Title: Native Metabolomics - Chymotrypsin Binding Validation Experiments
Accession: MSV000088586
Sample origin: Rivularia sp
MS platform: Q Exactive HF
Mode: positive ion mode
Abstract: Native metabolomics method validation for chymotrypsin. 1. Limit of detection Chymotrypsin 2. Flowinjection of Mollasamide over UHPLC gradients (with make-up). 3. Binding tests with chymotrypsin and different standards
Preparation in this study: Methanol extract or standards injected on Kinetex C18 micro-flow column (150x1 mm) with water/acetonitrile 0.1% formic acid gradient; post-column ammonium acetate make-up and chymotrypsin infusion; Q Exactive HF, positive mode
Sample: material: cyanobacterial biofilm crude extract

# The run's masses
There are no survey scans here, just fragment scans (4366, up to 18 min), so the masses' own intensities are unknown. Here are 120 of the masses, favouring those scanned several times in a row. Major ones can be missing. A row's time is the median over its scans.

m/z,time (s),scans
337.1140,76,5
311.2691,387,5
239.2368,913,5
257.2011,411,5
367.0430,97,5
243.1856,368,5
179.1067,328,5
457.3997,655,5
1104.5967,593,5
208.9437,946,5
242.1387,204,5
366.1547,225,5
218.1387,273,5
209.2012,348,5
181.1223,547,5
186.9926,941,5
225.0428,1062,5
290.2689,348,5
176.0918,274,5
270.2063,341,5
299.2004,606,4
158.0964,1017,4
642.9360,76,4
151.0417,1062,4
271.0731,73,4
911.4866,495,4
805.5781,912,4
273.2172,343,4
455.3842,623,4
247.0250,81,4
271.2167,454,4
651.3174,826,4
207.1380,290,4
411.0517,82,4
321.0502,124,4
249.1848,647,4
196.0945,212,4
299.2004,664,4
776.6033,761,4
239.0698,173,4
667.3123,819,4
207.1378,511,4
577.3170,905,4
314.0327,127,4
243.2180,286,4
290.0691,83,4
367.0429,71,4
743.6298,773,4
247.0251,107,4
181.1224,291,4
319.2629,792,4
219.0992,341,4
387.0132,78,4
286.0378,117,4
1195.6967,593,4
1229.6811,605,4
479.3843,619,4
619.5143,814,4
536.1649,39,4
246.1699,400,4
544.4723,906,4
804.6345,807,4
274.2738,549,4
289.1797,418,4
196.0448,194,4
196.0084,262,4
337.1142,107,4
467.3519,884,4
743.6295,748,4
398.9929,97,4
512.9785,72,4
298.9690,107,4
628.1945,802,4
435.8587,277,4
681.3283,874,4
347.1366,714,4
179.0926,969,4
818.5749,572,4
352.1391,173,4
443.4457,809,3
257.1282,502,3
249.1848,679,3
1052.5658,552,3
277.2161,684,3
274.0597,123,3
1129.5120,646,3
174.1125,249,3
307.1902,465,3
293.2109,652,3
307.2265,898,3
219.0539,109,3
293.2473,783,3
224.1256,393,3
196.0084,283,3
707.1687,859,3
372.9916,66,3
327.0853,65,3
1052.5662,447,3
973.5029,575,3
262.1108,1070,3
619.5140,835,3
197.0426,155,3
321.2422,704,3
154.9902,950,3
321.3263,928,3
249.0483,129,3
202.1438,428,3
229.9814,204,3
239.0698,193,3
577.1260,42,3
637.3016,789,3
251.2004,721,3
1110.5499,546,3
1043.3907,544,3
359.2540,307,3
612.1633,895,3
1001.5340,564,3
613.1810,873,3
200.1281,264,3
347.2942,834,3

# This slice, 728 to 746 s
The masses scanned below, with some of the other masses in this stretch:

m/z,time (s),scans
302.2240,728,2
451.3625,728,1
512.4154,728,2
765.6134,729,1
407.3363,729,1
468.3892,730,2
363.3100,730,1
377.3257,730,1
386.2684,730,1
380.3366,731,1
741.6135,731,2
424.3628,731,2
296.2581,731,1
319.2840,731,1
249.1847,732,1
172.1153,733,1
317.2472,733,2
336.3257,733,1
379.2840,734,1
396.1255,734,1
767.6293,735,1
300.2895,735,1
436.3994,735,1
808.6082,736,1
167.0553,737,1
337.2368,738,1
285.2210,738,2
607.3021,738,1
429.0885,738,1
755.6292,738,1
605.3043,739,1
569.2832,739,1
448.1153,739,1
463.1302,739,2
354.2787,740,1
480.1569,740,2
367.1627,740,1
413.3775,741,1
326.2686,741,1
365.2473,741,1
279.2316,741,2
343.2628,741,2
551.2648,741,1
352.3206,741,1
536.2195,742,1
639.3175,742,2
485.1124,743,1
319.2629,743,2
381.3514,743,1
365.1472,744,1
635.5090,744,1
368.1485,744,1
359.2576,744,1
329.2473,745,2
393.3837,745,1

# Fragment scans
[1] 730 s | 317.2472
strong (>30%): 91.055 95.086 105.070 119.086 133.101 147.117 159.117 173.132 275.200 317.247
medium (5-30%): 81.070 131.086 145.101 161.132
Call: The ion is C21H33O2+. Estimated probability 1.00.
Peak assignments:
- 81.070 C6H9+
- 91.055 C7H7+
- 95.086 C7H11+
- 105.070 C8H9+
- 119.086 C9H11+
- 131.086 C10H11+
- 133.101 C10H13+
- 145.101 C11H13+
- 147.117 C11H15+
- 159.117 C12H15+
- 161.132 C12H17+
- 173.132 C13H17+
- 275.200 C18H27O2+ (loss of C3H6)
- 317.247 precursor

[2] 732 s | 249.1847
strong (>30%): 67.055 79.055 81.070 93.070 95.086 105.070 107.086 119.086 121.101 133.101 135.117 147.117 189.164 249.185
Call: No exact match. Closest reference: FA 18:3;O ([M+H-H2O]+ 277.2162), shifted by -28.0313 (-C2H4). 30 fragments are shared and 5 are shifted. That gives C16H25O2+. The scaffold is a hypothesis.
Peak assignments:
- 67.055 C5H7+
- 79.055 C6H7+
- 81.070 C6H9+
- 93.070 C7H9+
- 95.086 C7H11+
- 105.070 C8H9+
- 107.086 C8H11+
- 119.086 C9H11+
- 121.101 C9H13+
- 133.101 C10H13+
- 135.117 C10H15+
- 147.117 C11H15+
- 249.185 precursor

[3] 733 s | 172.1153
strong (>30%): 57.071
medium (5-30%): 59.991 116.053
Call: C9H18NS+; most likely C9H17NS as [M+H]+. No structure assigned. Estimated probability 0.96.
Peak assignments:
- 57.071 C4H9+
- 59.991 CH2NS+
- 116.053 C5H10NS+ (loss of C4H8)
Candidates for C9H17NS [M+H]+, with the chance of each:
- 1-isothiocyanato-2,4,4-trimethylpentane, CC(CN=C=S)CC(C)(C)C: 0.14
- CC(C)CCCCCN=C=S (in silico): 0.07
- 1-isothiocyanatooctane, CCCCCCCCN=C=S: 0.05
- not listed: 0.74

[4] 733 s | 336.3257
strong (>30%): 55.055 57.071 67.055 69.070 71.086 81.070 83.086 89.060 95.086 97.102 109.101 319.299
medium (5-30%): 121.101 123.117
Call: Tentatively the lipid FA 22:2 amide (C22H41NO, [M+H]+). Estimated probability 0.61.
Peak assignments:
- 55.055 C4H7+
- 57.071 C4H9+
- 67.055 C5H7+
- 69.070 C5H9+
- 71.086 C5H11+
- 81.070 C6H9+
- 83.086 C6H11+
- 95.086 C7H11+
- 97.102 C7H13+
- 109.101 C8H13+
- 121.101 C9H13+
- 123.117 C9H15+
- 319.299 C22H39O+ (loss of NH3)

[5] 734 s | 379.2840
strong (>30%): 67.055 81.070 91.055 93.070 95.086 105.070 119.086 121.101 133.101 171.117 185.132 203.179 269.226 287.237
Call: C23H39O4+; most likely C23H38O4 as [M+H]+. No structure assigned. Estimated probability 0.99. Likely class: Glycerolipids.
Peak assignments:
- 67.055 C5H7+
- 81.070 C6H9+
- 91.055 C7H7+
- 93.070 C7H9+
- 95.086 C7H11+
- 105.070 C8H9+
- 119.086 C9H11+
- 121.101 C9H13+
- 133.101 C10H13+
- 171.117 C13H15+
- 185.132 C14H17+
- 203.179 C15H23+
- 269.226 C20H29+
- 287.237 C20H31O+ (loss of C3H8O3)

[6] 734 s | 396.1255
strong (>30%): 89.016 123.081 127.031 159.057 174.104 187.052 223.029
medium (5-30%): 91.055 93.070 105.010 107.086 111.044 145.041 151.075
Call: Fragments with one fitting formula: 123.081 C8H11O+, 111.044 C6H7O2+, 107.086 C8H11+, 93.070 C7H9+, 91.055 C7H7+.

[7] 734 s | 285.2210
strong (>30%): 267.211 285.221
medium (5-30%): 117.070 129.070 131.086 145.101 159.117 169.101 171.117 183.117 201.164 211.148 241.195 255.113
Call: The ion is C20H29O+. Estimated probability 1.00. Likely class: Fatty Acyls.
Peak assignments:
- 117.070 C9H9+
- 129.070 C10H9+
- 131.086 C10H11+
- 145.101 C11H13+
- 159.117 C12H15+
- 169.101 C13H13+
- 171.117 C13H15+
- 183.117 C14H15+
- 201.164 C15H21+ (loss of C5H8O)
- 211.148 C16H19+ (loss of C4H10O)
- 241.195 C18H25+ (loss of C2H4O)
- 267.211 C20H27+ (loss of H2O)
- 285.221 precursor

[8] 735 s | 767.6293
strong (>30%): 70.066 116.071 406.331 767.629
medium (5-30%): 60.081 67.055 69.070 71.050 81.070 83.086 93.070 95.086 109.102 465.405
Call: Fragments with one fitting formula: 116.071 C5H10NO2+, 109.102 C8H13+, 95.086 C7H11+, 93.070 C7H9+, 83.086 C6H11+, 81.070 C6H9+, 71.050 C4H7O+, 70.066 C4H8N+, 69.070 C5H9+, 67.055 C5H7+. Possible markers: 70.066 (proline immonium).

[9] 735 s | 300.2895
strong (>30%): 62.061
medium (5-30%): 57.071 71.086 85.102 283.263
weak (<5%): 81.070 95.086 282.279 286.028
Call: C18H37NO2, seen as [M+H]+. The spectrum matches Palmitoylethanolamide, CCCCCCCCCCCCCCCC(=O)NCCO (MSI level 2). Lipid shorthand: NAE 16:0. Branching and double-bond position are not determined by this spectrum.
Peak assignments:
- 57.071 C4H9+
- 62.061 C2H8NO+
- 71.086 C5H11+
- 81.070 C6H9+
- 85.102 C6H13+
- 95.086 C7H11+
- 282.279 C18H36NO+ (loss of H2O)
- 283.263 C18H35O2+ (loss of NH3)

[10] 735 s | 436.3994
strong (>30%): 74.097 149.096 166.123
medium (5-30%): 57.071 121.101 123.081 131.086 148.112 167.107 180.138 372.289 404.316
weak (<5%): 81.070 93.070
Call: Ion formula probably C24H54NO5+. The call may need more than this one scan. Estimated probability 0.73.
Peak assignments:
- 57.071 C4H9+
- 81.070 C6H9+
- 93.070 C7H9+
- 121.101 C9H13+
- 123.081 C8H11O+
- 131.086 C10H11+
- 149.096 C10H13O+
- 166.123 C10H16NO+
- 167.107 C10H15O2+
- 180.138 C11H18NO+

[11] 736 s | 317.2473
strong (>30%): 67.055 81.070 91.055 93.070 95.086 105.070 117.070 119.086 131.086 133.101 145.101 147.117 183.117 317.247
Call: Level 3: related to the [M+H]+ ion of 6-pentadeca-1,3,6,9-tetraenyloxan-2-one, CCCCCC=CCC=CCC=CC=CC1CCCC(=O)O1, with +CH2 (+14.0157 Da). (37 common, 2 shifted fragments) Formula C21H32O2, [M+H]+. Most simply one more CH2 (methylated form or homolog), position undetermined. The scaffold is a hypothesis.
Peak assignments:
- 67.055 C5H7+
- 81.070 C6H9+
- 91.055 C7H7+
- 93.070 C7H9+
- 95.086 C7H11+
- 105.070 C8H9+
- 117.070 C9H9+
- 119.086 C9H11+
- 131.086 C10H11+
- 133.101 C10H13+
- 145.101 C11H13+
- 147.117 C11H15+
- 317.247 precursor

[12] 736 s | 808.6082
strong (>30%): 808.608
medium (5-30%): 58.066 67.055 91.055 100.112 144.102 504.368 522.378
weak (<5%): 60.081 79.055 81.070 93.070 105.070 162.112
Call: Level 3: DGTS 40:8 | C50H81NO7 | [M+H]+. Only the total of carbons and double bonds is known.
Peak assignments:
- 58.066 C3H8N+
- 67.055 C5H7+
- 79.055 C6H7+
- 81.070 C6H9+
- 91.055 C7H7+
- 93.070 C7H9+
- 100.112 C6H14N+
- 105.070 C8H9+
- 144.102 C7H14NO2+
- 162.112 C7H16NO3+
- 808.608 precursor

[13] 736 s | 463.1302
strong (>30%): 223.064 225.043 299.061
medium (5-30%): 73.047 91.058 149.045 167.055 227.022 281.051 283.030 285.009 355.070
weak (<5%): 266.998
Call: Level 2: C23H25F3N2O5S | [M+H-2H2O]+ | CC1CN(c2ccc(OC(F)(F)F)cc2)CC(C)N1S(=O)(=O)c1cccc2c1CC(C(=O)O)C2.
Peak assignments:
- 91.058 C4H11S+
- 281.051 C16H11NO2S+•
- 283.030 C15H9NO3S+•
- 299.061 C16H13NO3S+•
- 355.070 C19H10F3N2O2+

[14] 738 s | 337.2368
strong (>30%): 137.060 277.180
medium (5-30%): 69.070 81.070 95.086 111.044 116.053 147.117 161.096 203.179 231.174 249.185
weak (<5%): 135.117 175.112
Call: C20H33O4+; most likely C20H32O4 as [M+H]+. No structure assigned. Estimated probability 0.89.
Peak assignments:
- 69.070 C5H9+
- 81.070 C6H9+
- 95.086 C7H11+
- 111.044 C6H7O2+
- 135.117 C10H15+
- 137.060 C8H9O2+
- 147.117 C11H15+
- 161.096 C11H13O+
- 175.112 C12H15O+
- 203.179 C15H23+
- 231.174 C16H23O+
- 249.185 C16H25O2+ (loss of C4H8O2)
- 277.180 C17H25O3+ (loss of C3H8O)

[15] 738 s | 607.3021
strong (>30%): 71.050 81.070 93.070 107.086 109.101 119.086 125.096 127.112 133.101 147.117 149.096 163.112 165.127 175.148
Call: Fragments with one fitting formula: 165.127 C11H17O+, 163.112 C11H15O+, 149.096 C10H13O+, 147.117 C11H15+, 133.101 C10H13+, 127.112 C8H15O+, 125.096 C8H13O+, 119.086 C9H11+, 109.101 C8H13+, 107.086 C8H11+, 93.070 C7H9+, 81.070 C6H9+, 71.050 C4H7O+. Ranked ion formulas (unconfirmed): C32H48O9P+, score 0.13.

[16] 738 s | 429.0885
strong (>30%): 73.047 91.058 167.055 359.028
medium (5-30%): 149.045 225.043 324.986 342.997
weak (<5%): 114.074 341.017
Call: Reads as siloxane background ion. Estimated probability 0.95.

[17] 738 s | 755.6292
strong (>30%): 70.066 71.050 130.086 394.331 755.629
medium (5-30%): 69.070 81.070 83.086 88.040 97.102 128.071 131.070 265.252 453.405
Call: Fragments with one fitting formula: 131.070 C6H11O3+, 130.086 C6H12NO2+, 128.071 C6H10NO2+, 97.102 C7H13+, 88.040 C3H6NO2+, 83.086 C6H11+, 81.070 C6H9+, 71.050 C4H7O+, 70.066 C4H8N+, 69.070 C5H9+. Possible markers: 70.066 (proline immonium).

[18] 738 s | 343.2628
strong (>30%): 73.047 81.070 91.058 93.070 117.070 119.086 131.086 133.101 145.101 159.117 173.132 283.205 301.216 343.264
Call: The ion is C23H35O2+. Estimated probability 1.00.
Peak assignments:
- 81.070 C6H9+
- 93.070 C7H9+
- 117.070 C9H9+
- 119.086 C9H11+
- 131.086 C10H11+
- 133.101 C10H13+
- 145.101 C11H13+
- 159.117 C12H15+
- 173.132 C13H17+
- 283.205 C20H27O+ (loss of C3H8O)
- 343.264 precursor

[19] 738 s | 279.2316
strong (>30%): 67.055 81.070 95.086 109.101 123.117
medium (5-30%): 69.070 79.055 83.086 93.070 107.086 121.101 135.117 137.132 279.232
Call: The ion is C18H31O2+. Estimated probability 1.00. Likely class: Fatty Acyls.
Peak assignments:
- 67.055 C5H7+
- 69.070 C5H9+
- 79.055 C6H7+
- 81.070 C6H9+
- 83.086 C6H11+
- 93.070 C7H9+
- 95.086 C7H11+
- 107.086 C8H11+
- 109.101 C8H13+
- 121.101 C9H13+
- 123.117 C9H15+
- 135.117 C10H15+
- 137.132 C10H17+
- 279.232 precursor

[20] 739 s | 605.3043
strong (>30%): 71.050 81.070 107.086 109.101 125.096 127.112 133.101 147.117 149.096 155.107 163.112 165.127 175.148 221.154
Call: Fragments with one fitting formula: 165.127 C11H17O+, 155.107 C9H15O2+, 149.096 C10H13O+, 147.117 C11H15+, 133.101 C10H13+, 127.112 C8H15O+, 125.096 C8H13O+, 109.101 C8H13+, 107.086 C8H11+, 81.070 C6H9+, 71.050 C4H7O+. Ranked ion formulas (unconfirmed): C43H41O3+, score 0.20.

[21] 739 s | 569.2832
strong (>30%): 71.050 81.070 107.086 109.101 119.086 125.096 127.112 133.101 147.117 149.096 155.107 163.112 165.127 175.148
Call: Fragments with one fitting formula: 165.127 C11H17O+, 163.112 C11H15O+, 155.107 C9H15O2+, 149.096 C10H13O+, 147.117 C11H15+, 133.101 C10H13+, 127.112 C8H15O+, 125.096 C8H13O+, 119.086 C9H11+, 109.101 C8H13+, 107.086 C8H11+, 81.070 C6H9+, 71.050 C4H7O+. Ranked ion formulas (unconfirmed): C29H42N2NaO8+, score 0.19.

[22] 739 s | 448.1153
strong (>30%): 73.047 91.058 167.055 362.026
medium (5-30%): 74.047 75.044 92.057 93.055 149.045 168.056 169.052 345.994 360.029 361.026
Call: Fragments with one fitting formula: 168.056 C10H6N3+, 149.045 C5H9O5+, 93.055 C3H9O3+, 75.044 C3H7O2+.

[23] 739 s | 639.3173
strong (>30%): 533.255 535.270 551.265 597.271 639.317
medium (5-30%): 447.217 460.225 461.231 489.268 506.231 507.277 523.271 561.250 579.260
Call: C37H43N4O6+; most likely C37H42N4O6 as [M+H]+. No structure assigned. Estimated probability 0.78. Likely class: Tetrapyrroles and derivatives.
Peak assignments:
- 447.217 C28H31O5+
- 460.225 C27H30N3O4+
- 489.268 C34H35NO2+•
- 506.231 C28H32N3O6+
- 507.277 C32H35N4O2+
- 523.271 C32H35N4O3+
- 533.255 C33H33N4O3+
- 535.270 C33H35N4O3+
- 551.265 C33H35N4O4+ (loss of C4H8O2)
- 561.250 C34H33N4O4+
- 579.260 C34H35N4O5+ (loss of C3H8O)
- 597.271 C34H37N4O6+ (loss of C3H6)
- 639.317 precursor

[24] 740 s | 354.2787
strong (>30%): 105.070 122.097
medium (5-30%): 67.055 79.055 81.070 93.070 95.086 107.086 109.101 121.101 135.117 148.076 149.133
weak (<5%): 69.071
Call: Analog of FA 20:4 amide of phenethylamine; mass difference -54.0470, -C4H6. (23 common, 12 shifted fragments) Formula C24H35NO, [M+H]+.
Peak assignments:
- 67.055 C5H7+
- 69.071 C5H9+
- 79.055 C6H7+
- 81.070 C6H9+
- 93.070 C7H9+
- 95.086 C7H11+
- 105.070 C8H9+
- 107.086 C8H11+
- 109.101 C8H13+
- 121.101 C9H13+
- 122.097 C8H12N+
- 135.117 C10H15+
- 148.076 C9H10NO+
- 149.133 C11H17+

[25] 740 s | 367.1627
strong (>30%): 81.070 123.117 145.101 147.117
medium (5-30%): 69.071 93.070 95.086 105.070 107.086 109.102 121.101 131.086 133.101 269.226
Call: Fragments with one fitting formula: 147.117 C11H15+, 145.101 C11H13+, 133.101 C10H13+, 131.086 C10H11+, 123.117 C9H15+, 121.101 C9H13+, 109.102 C8H13+, 107.086 C8H11+, 105.070 C8H9+, 95.086 C7H11+, 93.070 C7H9+, 81.070 C6H9+, 69.071 C5H9+. Ranked ion formulas (unconfirmed): C20H32BrO+, score 0.32.

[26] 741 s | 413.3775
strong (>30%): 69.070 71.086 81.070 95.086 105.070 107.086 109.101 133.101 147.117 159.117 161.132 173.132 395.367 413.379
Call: The ion is C29H49O+. Estimated probability 1.00. Likely class: Steroids and steroid derivatives.
Peak assignments:
- 69.070 C5H9+
- 71.086 C5H11+
- 81.070 C6H9+
- 95.086 C7H11+
- 105.070 C8H9+
- 107.086 C8H11+
- 109.101 C8H13+
- 133.101 C10H13+
- 147.117 C11H15+
- 159.117 C12H15+
- 161.132 C12H17+
- 173.132 C13H17+
- 395.367 C29H47+ (loss of H2O)
- 413.379 precursor

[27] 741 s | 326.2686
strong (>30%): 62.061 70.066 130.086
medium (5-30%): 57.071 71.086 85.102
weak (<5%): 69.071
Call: Ion formula probably C19H36NO3+. Estimated probability 0.86.
Peak assignments:
- 57.071 C4H9+
- 62.061 C2H8NO+
- 70.066 C4H8N+
- 71.086 C5H11+
- 85.102 C6H13+
- 130.086 C6H12NO2+

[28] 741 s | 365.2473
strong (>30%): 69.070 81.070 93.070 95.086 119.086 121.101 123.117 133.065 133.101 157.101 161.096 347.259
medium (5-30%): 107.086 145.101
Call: C25H33O2+; most likely C25H32O2 as [M+H]+. No structure assigned. Estimated probability 0.96. Likely class: Prenol lipids.
Peak assignments:
- 69.070 C5H9+
- 81.070 C6H9+
- 93.070 C7H9+
- 95.086 C7H11+
- 107.086 C8H11+
- 119.086 C9H11+
- 121.101 C9H13+
- 123.117 C9H15+
- 133.065 C9H9O+
- 133.101 C10H13+
- 145.101 C11H13+
- 157.101 C12H13+
- 161.096 C11H13O+
Candidates for C25H32O2 [M+H]+, with the chance of each:
- CC(C=O)=CC=CC=C(C)C=CC=C(C)C=CC1=C(C)C(=O)CCC1(C)C (in silico): 0.09
- CC(C=CC1=C(O)CCCC1(C)C)=CC=CC(C)=Cc1ccc(O)c(C)c1: 0.04
- not listed: 0.87

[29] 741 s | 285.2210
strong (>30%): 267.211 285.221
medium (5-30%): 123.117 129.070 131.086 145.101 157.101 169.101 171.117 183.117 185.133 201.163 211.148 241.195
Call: The ion is C20H29O+. Estimated probability 1.00.
Peak assignments:
- 123.117 C9H15+
- 129.070 C10H9+
- 131.086 C10H11+
- 145.101 C11H13+
- 157.101 C12H13+
- 169.101 C13H13+
- 171.117 C13H15+
- 183.117 C14H15+
- 185.133 C14H17+
- 201.163 C15H21+ (loss of C5H8O)
- 211.148 C16H19+ (loss of C4H10O)
- 241.195 C18H25+ (loss of C2H4O)
- 267.211 C20H27+ (loss of H2O)
- 285.221 precursor

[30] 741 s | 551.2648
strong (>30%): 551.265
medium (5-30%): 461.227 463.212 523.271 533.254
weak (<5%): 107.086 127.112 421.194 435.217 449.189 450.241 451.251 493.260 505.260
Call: Neutral losses: CO to 523.271, CH2O2 to 505.260. Fragments with one fitting formula: 127.112 C8H15O+, 107.086 C8H11+.

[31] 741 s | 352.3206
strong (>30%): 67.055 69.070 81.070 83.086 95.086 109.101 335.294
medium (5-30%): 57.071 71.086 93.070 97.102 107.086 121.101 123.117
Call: Tentatively the lipid FA 22:3 (C22H38O2, [M+NH4]+). Estimated probability 0.50.
Peak assignments:
- 57.071 C4H9+
- 67.055 C5H7+
- 69.070 C5H9+
- 71.086 C5H11+
- 81.070 C6H9+
- 83.086 C6H11+
- 93.070 C7H9+
- 95.086 C7H11+
- 97.102 C7H13+
- 107.086 C8H11+
- 109.101 C8H13+
- 121.101 C9H13+
- 123.117 C9H15+

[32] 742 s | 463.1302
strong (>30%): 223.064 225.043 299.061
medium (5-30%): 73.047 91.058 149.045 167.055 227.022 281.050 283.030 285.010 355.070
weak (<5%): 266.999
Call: Reads as siloxane background ion. Estimated probability 0.92.

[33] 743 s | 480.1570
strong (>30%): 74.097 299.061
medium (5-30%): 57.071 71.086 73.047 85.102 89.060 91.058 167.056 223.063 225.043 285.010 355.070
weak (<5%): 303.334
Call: Fragments with one fitting formula: 89.060 C4H9O2+, 85.102 C6H13+, 74.097 C4H12N+, 71.086 C5H11+.

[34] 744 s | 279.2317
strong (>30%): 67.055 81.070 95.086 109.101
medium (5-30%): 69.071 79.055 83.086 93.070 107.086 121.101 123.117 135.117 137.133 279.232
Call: The ion is C18H31O2+. Estimated probability 1.00. Likely class: Fatty Acyls.
Peak assignments:
- 67.055 C5H7+
- 69.071 C5H9+
- 79.055 C6H7+
- 81.070 C6H9+
- 83.086 C6H11+
- 93.070 C7H9+
- 95.086 C7H11+
- 107.086 C8H11+
- 109.101 C8H13+
- 121.101 C9H13+
- 123.117 C9H15+
- 135.117 C10H15+
- 137.133 C10H17+
- 279.232 precursor

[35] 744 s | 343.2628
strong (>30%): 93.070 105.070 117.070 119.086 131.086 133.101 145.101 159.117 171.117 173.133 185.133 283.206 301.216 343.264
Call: The ion is C23H35O2+. Estimated probability 1.00.
Peak assignments:
- 93.070 C7H9+
- 105.070 C8H9+
- 117.070 C9H9+
- 119.086 C9H11+
- 131.086 C10H11+
- 133.101 C10H13+
- 145.101 C11H13+
- 159.117 C12H15+
- 171.117 C13H15+
- 173.133 C13H17+
- 185.133 C14H17+
- 283.206 C20H27O+ (loss of C3H8O)
- 301.216 C20H29O2+ (loss of C3H6)
- 343.264 precursor

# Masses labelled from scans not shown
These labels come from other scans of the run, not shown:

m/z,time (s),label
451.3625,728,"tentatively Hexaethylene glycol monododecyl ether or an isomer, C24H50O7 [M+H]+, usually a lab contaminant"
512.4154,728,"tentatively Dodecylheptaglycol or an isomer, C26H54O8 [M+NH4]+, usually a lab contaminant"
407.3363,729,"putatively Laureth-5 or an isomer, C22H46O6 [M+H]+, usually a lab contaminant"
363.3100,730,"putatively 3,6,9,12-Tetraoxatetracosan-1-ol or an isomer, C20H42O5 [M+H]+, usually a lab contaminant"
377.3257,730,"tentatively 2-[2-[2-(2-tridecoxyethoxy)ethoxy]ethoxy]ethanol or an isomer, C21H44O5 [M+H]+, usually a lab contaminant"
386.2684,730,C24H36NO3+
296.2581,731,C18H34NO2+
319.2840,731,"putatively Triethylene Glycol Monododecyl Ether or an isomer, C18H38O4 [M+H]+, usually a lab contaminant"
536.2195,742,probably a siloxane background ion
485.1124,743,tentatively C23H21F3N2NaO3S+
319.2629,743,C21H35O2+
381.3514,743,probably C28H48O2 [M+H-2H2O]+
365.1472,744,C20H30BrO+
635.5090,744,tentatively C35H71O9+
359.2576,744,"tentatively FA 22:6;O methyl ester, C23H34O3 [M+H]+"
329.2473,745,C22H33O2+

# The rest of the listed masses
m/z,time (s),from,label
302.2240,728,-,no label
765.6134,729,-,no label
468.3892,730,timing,"probably [M+NH4]+ of the molecule that gives 451.3625 (tentatively Hexaethylene glycol monododecyl ether or an isomer), usually a lab contaminant"
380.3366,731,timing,"probably [M+NH4]+ of the molecule that gives 363.3100 (putatively 3,6,9,12-Tetraoxatetracosan-1-ol or an isomer), usually a lab contaminant"
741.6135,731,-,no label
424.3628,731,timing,"probably [M+NH4]+ of the molecule that gives 407.3363 (putatively Laureth-5 or an isomer), usually a lab contaminant"
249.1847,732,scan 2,C16H25O2+
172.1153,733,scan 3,probably C9H17NS [M+H]+
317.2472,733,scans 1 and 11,probably C21H32O2 [M+H]+
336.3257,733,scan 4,"tentatively FA 22:2 amide, C22H41NO [M+H]+, usually a lab contaminant"
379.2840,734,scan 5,probably C23H38O4 [M+H]+
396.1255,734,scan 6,no label
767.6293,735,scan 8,no label
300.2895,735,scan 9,"putatively Palmitoylethanolamide or an isomer, C18H37NO2 [M+H]+"
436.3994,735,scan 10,tentatively C24H54NO5+
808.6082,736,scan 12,"DGTS 40:8, C50H81NO7 [M+H]+"
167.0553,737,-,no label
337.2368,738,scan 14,probably C20H32O4 [M+H]+
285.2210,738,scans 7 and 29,C20H29O+
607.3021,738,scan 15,no label
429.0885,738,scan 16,probably a siloxane background ion
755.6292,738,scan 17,no label
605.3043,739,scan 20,no label
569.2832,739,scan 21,no label
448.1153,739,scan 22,no label
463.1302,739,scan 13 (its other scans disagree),"putatively CC1CN(c2ccc(OC(F)(F)F)cc2)CC(C)N1S(=O)(=O)c1cccc2c1CC(C(=O)O)C2, C23H25F3N2O5S [M+H-2H2O]+"
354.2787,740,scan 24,probably C24H35NO [M+H]+
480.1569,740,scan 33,no label
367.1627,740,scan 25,no label
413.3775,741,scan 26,C29H49O+
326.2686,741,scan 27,tentatively C19H36NO3+
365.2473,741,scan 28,probably C25H32O2 [M+H]+
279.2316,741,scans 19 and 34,C18H31O2+
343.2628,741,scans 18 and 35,C23H35O2+
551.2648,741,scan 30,no label
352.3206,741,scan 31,"tentatively FA 22:3, C22H38O2 [M+NH4]+"
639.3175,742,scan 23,probably C37H42N4O6 [M+H]+
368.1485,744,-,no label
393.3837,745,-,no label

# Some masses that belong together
- At 728 s, 2 masses probably come from one molecule, tentatively Hexaethylene glycol monododecyl ether or an isomer (C24H50O7), usually a lab contaminant: 451.3625 [M+H]+ and 468.3892 [M+NH4]+.
- At 729 s, 2 masses probably come from one molecule, putatively Laureth-5 or an isomer (C22H46O6), usually a lab contaminant: 407.3363 [M+H]+ and 424.3628 [M+NH4]+.
- At 730 s, 2 masses probably come from one molecule, putatively 3,6,9,12-Tetraoxatetracosan-1-ol or an isomer (C20H42O5), usually a lab contaminant: 363.3100 [M+H]+ and 380.3366 [M+NH4]+.